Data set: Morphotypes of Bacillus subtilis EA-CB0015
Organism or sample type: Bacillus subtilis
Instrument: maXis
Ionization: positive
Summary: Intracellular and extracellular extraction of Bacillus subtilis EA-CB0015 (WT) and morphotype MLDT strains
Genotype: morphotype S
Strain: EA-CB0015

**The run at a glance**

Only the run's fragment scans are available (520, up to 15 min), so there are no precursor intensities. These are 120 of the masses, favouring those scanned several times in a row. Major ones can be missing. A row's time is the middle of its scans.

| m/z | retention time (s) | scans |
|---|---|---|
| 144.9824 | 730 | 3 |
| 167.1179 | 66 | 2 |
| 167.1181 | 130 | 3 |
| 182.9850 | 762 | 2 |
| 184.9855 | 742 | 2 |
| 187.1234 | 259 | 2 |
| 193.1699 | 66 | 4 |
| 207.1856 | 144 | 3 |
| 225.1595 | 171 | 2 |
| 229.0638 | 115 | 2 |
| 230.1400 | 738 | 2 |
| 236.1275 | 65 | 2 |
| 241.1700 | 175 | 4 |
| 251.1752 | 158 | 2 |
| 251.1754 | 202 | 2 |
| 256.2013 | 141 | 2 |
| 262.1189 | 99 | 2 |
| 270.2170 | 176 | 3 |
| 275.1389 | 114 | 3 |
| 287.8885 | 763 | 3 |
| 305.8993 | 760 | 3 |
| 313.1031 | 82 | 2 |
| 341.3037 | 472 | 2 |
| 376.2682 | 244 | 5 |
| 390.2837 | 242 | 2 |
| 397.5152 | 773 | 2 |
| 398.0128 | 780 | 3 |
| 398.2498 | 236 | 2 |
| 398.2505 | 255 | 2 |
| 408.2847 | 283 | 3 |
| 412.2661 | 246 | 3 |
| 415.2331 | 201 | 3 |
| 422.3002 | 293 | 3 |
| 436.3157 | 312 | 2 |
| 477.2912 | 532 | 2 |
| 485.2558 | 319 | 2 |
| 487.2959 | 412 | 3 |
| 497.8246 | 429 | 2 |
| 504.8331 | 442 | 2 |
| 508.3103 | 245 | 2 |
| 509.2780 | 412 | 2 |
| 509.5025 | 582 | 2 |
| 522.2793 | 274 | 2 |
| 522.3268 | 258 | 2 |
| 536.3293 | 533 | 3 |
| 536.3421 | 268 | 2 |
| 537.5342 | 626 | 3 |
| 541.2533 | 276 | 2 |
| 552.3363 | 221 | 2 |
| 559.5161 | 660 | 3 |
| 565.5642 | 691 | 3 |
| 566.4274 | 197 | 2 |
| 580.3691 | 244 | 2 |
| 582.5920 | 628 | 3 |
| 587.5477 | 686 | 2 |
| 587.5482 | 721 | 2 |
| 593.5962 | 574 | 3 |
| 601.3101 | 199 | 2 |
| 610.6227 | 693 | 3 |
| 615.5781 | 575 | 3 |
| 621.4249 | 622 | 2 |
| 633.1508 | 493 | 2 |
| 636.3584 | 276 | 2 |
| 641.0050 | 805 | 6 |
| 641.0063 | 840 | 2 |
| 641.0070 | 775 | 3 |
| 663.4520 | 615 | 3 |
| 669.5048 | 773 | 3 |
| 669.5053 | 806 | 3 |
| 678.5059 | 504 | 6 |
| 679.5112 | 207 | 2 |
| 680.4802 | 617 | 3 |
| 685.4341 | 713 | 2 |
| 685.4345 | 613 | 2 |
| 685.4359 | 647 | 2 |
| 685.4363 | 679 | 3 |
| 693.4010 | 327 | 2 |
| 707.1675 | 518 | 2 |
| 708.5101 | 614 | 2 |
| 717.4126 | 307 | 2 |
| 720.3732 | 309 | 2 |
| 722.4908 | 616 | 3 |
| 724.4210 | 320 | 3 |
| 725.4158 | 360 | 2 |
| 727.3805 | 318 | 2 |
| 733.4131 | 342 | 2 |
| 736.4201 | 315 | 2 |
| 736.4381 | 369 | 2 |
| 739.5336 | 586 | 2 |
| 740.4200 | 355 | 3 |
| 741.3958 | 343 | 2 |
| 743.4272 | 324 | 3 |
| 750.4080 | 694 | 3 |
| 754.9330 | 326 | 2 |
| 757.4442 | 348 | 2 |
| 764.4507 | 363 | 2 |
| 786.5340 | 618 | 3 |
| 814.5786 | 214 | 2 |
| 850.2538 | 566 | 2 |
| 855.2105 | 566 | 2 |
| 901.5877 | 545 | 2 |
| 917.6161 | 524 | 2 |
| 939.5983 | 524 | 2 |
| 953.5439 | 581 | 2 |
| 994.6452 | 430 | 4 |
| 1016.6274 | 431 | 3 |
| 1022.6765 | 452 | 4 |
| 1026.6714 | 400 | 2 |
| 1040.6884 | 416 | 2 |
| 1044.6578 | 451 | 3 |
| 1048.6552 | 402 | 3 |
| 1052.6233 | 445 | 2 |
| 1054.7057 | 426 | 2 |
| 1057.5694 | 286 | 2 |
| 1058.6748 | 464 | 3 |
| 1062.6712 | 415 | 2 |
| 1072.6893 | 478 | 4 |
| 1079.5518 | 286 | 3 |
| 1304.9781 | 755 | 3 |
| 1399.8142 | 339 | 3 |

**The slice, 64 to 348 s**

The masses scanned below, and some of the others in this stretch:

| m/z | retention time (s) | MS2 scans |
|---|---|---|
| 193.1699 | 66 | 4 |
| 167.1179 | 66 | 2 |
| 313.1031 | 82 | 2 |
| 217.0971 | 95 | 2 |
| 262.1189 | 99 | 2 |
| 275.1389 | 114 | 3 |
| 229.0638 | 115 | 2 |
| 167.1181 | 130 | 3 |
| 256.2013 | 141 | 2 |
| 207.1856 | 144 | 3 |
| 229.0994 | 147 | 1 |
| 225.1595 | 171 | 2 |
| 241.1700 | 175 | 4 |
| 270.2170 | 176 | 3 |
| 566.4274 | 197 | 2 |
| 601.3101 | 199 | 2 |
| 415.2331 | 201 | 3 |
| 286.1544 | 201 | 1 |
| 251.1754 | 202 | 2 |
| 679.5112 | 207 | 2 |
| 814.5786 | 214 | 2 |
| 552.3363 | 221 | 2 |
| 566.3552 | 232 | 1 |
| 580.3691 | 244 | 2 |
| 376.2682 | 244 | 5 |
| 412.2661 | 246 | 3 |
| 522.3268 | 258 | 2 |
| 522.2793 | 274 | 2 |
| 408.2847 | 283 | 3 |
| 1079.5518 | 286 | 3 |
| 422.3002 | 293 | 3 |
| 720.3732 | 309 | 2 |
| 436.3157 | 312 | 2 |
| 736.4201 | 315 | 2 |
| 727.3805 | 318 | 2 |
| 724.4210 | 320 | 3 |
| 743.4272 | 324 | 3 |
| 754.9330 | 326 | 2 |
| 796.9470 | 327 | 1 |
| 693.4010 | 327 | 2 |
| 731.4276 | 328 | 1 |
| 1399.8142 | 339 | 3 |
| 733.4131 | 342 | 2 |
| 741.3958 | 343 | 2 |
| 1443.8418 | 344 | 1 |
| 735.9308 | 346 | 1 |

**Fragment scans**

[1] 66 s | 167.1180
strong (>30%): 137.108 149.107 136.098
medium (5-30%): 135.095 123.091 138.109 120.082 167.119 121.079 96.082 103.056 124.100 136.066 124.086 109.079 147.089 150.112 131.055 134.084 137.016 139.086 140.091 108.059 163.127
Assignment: Likely formula C9H14N2O ([M+H]+, ion C9H15N2O+). (p = 0.96). Class: Diazines.
Possible structures for C9H14N2O [M+H]+ (probability):
- 2-(3,5,6-trimethylpyrazin-2-yl)ethanol, Cc1nc(C)c(CCO)nc1C, p=0.18
- none of these, p=0.82
Fragment ions:
- 96.082 = C6H10N+ (C3H5NO lost)
- 103.056 = C8H7+
- 120.082 = C8H10N+ (CH5NO lost)
- 123.091 = C7H11N2+ (C2H4O lost)
- 137.108 = C8H13N2+ (CH2O lost)
- 139.086 = C7H11N2O+ (C2H4 lost)
- 149.107 = C9H13N2+ (H2O lost)
- 167.119 = precursor

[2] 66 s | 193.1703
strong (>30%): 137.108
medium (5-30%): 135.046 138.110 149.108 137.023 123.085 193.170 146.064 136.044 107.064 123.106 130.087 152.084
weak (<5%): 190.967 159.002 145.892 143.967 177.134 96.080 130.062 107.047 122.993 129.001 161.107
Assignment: The ion is C12H21N2+. (p = 0.99).
Fragment ions:
- 137.108 = C8H13N2+ (C4H8 lost)
- 149.108 = C9H13N2+ (C3H8 lost)
- 193.170 = precursor

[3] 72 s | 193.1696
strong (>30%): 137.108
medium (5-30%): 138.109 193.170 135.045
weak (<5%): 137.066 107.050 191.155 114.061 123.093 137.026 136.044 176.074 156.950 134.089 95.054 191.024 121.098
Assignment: The ion is C12H21N2+. (p = 0.99).
Fragment ions:
- 137.108 = C8H13N2+ (C4H8 lost)
- 193.170 = precursor

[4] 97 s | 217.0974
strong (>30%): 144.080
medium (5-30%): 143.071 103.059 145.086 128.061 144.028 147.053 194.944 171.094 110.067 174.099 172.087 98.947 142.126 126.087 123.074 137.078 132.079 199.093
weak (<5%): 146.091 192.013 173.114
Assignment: Likely formula C12H12N2O2 ([M+H]+, ion C12H13N2O2+). (p = 0.92).
Fragment ions:
- 144.080 = C10H10N+ (C2H3NO2 lost)

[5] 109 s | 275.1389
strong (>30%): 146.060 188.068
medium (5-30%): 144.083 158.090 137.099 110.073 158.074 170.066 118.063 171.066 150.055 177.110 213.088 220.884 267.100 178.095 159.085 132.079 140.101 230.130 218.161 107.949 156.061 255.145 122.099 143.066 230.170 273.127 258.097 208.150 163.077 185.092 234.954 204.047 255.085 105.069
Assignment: Likely formula C15H18N2O3 ([M+H]+, ion C15H19N2O3+). (p = 0.90).
Possible structures for C15H18N2O3 [M+H]+ (probability):
- 3-(1H-indol-3-yl)-2-(2-methylpropanamido)propanoic acid, CC(C)C(=O)NC(Cc1c[nH]c2ccccc12)C(=O)O, p=0.19
- none of these, p=0.81
Fragment ions:
- 105.069 = C8H9+
- 144.083 = C10H10N+
- 146.060 = C9H8NO+
- 150.055 = C8H8NO2+
- 163.077 = C10H11O2+
- 185.092 = C8H13N2O3+ (C7H6 lost)

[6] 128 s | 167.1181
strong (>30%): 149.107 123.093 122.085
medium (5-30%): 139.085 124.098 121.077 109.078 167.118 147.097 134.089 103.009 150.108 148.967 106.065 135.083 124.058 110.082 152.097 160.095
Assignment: Likely formula C9H14N2O ([M+H]+, ion C9H15N2O+). (p = 0.97). Class: Diazines.
Fragment ions:
- 106.065 = C7H8N+ (C2H7NO lost)
- 109.078 = C6H9N2+ (C3H6O lost)
- 121.077 = C7H9N2+ (C2H6O lost)
- 123.093 = C7H11N2+ (C2H4O lost)
- 149.107 = C9H13N2+ (H2O lost)
- 167.118 = precursor

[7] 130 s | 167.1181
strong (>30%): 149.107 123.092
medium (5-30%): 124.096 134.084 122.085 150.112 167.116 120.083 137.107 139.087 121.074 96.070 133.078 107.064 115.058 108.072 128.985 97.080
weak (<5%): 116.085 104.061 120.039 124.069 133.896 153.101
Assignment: Likely formula C9H14N2O ([M+H]+, ion C9H15N2O+). (p = 0.96).
Fragment ions:
- 123.092 = C7H11N2+ (C2H4O lost)
- 133.078 = C8H9N2+
- 137.107 = C8H13N2+ (CH2O lost)
- 139.087 = C7H11N2O+ (C2H4 lost)
- 149.107 = C9H13N2+ (H2O lost)

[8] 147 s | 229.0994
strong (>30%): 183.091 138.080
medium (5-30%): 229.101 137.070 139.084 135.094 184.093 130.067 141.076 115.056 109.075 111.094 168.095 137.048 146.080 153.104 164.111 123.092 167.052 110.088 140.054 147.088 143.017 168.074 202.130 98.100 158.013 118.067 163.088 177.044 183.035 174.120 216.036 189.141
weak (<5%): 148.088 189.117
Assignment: Small ions: 153.104 C8H13N2O+, 123.092 C7H11N2+, 115.056 C9H7+. Formula: undetermined. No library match.

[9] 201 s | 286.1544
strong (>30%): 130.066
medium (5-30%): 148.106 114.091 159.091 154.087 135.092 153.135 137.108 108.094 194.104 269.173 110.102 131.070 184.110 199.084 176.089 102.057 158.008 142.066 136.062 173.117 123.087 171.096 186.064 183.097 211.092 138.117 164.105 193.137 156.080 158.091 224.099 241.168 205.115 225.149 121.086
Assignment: Ion formula probably C16H20N3O2+. (p = 0.58).
Fragment ions:
- 114.091 = C6H12NO+
- 130.066 = C9H8N+
- 135.092 = C8H11N2+
- 137.108 = C8H13N2+
- 142.066 = C10H8N+
- 154.087 = C8H12NO2+
- 156.080 = C11H10N+
- 159.091 = C10H11N2+
- 184.110 = C8H14N3O2+

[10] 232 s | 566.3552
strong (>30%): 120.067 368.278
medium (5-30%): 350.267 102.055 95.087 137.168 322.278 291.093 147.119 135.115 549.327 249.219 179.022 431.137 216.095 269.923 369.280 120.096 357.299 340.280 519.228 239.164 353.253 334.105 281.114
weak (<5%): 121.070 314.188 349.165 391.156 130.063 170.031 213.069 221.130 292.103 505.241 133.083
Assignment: Small ions: 102.055 C4H8NO2+, 95.087 C7H11+. Formula: undetermined. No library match.

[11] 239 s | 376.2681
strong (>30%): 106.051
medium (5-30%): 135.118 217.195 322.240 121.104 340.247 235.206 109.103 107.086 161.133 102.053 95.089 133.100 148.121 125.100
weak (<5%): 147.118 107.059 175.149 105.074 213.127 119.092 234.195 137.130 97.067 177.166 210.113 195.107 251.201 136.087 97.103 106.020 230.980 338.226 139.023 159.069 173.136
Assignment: Likely formula C19H37NO6 ([M+H]+, ion C19H38NO6+). (p = 0.95).
Possible structures for C19H37NO6 [M+H]+ (probability):
- O=C(CCCCCCCC(O)CCCCCCCO)NC(CO)C(=O)O (in silico), p=0.07
- O=C(CCCCCCCCC(O)CCCCCCO)NC(CO)C(=O)O (in silico), p=0.07
- none of these, p=0.86
Fragment ions:
- 106.051 = C3H8NO3+
- 107.086 = C8H11+
- 109.103 = C8H13+
- 133.100 = C10H13+
- 135.118 = C10H15+
- 147.118 = C11H15+
- 161.133 = C12H17+
- 175.149 = C13H19+
- 217.195 = C16H25+
- 235.206 = C16H27O+
- 322.240 = C19H32NO3+ (3 H2O lost)
- 340.247 = C19H34NO4+ (2 H2O lost)

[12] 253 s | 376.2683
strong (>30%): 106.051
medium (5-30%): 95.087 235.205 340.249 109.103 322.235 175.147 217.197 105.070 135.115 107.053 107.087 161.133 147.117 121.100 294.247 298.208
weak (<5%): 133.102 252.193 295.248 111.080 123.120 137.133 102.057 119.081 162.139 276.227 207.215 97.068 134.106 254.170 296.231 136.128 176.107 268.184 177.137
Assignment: Likely formula C19H37NO6 ([M+H]+, ion C19H38NO6+). (p = 0.97).
Possible structures for C19H37NO6 [M+H]+ (probability):
- O=C(CCCCCCCC(O)CCCCCCCO)NC(CO)C(=O)O (in silico), p=0.07
- O=C(CCCCCCCCC(O)CCCCCCO)NC(CO)C(=O)O (in silico), p=0.07
- none of these, p=0.86
Fragment ions:
- 95.087 = C7H11+
- 105.070 = C8H9+
- 106.051 = C3H8NO3+
- 107.087 = C8H11+
- 109.103 = C8H13+
- 121.100 = C9H13+
- 133.102 = C10H13+
- 147.117 = C11H15+
- 161.133 = C12H17+
- 175.147 = C13H19+
- 217.197 = C16H25+
- 235.205 = C16H27O+
- 340.249 = C19H34NO4+ (2 H2O lost)

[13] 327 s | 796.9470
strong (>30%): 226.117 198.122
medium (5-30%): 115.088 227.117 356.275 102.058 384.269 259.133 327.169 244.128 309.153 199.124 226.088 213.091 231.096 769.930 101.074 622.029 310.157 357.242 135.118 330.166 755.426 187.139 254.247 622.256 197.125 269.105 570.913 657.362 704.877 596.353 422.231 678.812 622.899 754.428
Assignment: Small ions: 135.118 C10H15+, 115.088 C5H11N2O+. Formula: undetermined. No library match.

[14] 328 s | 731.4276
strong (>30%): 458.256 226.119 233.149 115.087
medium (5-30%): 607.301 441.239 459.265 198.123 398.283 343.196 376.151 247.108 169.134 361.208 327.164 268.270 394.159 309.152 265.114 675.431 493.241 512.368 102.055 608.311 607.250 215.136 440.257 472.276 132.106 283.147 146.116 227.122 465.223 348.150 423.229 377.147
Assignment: Small ions: 115.087 C5H11N2O+, 102.055 C4H8NO2+. Formula: undetermined. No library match.

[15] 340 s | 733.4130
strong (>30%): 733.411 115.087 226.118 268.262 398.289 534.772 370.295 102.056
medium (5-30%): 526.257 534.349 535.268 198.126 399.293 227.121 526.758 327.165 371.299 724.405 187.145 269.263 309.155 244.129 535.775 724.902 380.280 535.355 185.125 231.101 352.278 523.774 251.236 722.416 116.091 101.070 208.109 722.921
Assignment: Small ions: 115.087 C5H11N2O+, 102.056 C4H8NO2+, 101.070 C4H9N2O+. Formula: undetermined. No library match.

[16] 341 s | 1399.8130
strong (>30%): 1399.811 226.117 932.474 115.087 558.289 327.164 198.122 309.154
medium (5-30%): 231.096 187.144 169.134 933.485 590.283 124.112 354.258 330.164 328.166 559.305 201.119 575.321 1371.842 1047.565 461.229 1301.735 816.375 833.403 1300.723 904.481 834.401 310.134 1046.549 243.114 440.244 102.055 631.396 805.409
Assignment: Small ions: 124.112 C8H14N+, 115.087 C5H11N2O+, 102.055 C4H8NO2+. Formula: undetermined. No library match.

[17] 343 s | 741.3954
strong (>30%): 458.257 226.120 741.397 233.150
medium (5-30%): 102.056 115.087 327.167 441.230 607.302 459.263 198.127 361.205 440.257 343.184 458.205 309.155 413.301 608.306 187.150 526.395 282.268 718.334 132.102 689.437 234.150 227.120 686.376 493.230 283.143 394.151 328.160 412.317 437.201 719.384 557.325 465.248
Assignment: Small ions: 115.087 C5H11N2O+, 102.056 C4H8NO2+. Formula: undetermined. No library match.

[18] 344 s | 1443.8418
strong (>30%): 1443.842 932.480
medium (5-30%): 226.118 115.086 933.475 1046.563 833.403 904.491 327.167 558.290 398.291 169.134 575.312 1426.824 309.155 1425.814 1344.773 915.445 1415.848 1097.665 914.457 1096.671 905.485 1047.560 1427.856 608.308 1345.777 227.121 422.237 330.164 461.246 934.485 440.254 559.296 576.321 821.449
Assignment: [M+H]+ of C69H114N14O19; a weak lead is Lyngbyacyclamide A, CCCCCCCC1CC(=O)NC(C(C)C)C(=O)NC(C(O)C(C)C)C(=O)NC(CCO)C(=O)NC(CC(C)C)C(=O)NC(CCC(N)=O)C(=O)N(C)C(C(C)CC)C(=O)NC(C(O)C(N)=O)C(=O)NC(C(C)O)C(=O)N2CCCC2C(=O)NC(Cc2ccccc2)C(=O)NC(C(C)O)C(=O)N1 or something close to it. (p = 0.50).
Fragment ions:
- 115.086 = C5H11N2O+
- 169.134 = C9H17N2O+
- 1426.824 = C69H112N13O19+ (NH3 lost)
- 1443.842 = precursor

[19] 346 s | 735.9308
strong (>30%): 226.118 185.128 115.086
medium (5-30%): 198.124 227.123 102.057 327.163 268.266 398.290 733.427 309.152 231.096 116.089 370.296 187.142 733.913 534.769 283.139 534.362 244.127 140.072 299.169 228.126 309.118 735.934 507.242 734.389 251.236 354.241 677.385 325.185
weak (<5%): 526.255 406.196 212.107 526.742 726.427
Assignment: Small ions: 140.072 C7H10NO2+, 115.086 C5H11N2O+. Formula: undetermined. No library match.

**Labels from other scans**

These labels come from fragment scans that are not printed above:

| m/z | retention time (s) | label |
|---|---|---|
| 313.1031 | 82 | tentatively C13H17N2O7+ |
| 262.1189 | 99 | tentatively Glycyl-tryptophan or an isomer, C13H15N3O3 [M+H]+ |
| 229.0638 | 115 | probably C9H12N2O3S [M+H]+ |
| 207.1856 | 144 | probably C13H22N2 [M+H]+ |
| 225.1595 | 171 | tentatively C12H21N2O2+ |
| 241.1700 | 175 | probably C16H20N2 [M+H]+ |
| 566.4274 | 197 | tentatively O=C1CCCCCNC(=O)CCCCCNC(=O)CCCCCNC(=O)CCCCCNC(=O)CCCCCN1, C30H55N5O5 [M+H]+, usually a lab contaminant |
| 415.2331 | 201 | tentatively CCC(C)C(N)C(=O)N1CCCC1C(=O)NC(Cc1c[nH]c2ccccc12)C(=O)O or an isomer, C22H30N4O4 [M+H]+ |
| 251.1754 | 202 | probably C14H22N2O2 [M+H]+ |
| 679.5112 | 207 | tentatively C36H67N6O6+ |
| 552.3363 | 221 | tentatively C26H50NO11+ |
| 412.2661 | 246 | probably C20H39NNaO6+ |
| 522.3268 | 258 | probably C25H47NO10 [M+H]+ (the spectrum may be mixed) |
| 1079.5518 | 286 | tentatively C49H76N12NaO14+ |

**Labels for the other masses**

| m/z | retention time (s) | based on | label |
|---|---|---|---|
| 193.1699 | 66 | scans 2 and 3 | C12H21N2+ |
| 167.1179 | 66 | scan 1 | probably C9H14N2O [M+H]+ |
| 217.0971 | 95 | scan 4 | probably C12H12N2O2 [M+H]+ |
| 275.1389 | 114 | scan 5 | probably C15H18N2O3 [M+H]+ |
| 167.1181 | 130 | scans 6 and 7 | probably C9H14N2O [M+H]+ |
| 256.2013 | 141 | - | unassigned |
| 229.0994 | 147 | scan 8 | unassigned |
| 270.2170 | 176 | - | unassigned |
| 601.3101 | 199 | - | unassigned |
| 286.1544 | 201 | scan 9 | tentatively C16H20N3O2+ |
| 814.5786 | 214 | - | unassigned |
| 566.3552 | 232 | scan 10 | unassigned |
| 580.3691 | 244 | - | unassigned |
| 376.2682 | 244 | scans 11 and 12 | probably C19H37NO6 [M+H]+ |
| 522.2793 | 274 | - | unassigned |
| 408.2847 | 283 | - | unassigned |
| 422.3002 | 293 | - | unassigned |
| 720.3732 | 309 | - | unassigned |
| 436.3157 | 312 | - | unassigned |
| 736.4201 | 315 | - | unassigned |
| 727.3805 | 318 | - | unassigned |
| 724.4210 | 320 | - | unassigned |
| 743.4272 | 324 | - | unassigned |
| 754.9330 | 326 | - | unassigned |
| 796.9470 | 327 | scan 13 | unassigned |
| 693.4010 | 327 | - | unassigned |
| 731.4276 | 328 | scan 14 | unassigned |
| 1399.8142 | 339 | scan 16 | unassigned |
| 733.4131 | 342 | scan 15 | unassigned |
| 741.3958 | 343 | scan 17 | unassigned |
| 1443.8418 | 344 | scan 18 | tentatively Lyngbyacyclamide A or an isomer, C69H114N14O19 [M+H]+ |
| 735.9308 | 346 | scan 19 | unassigned |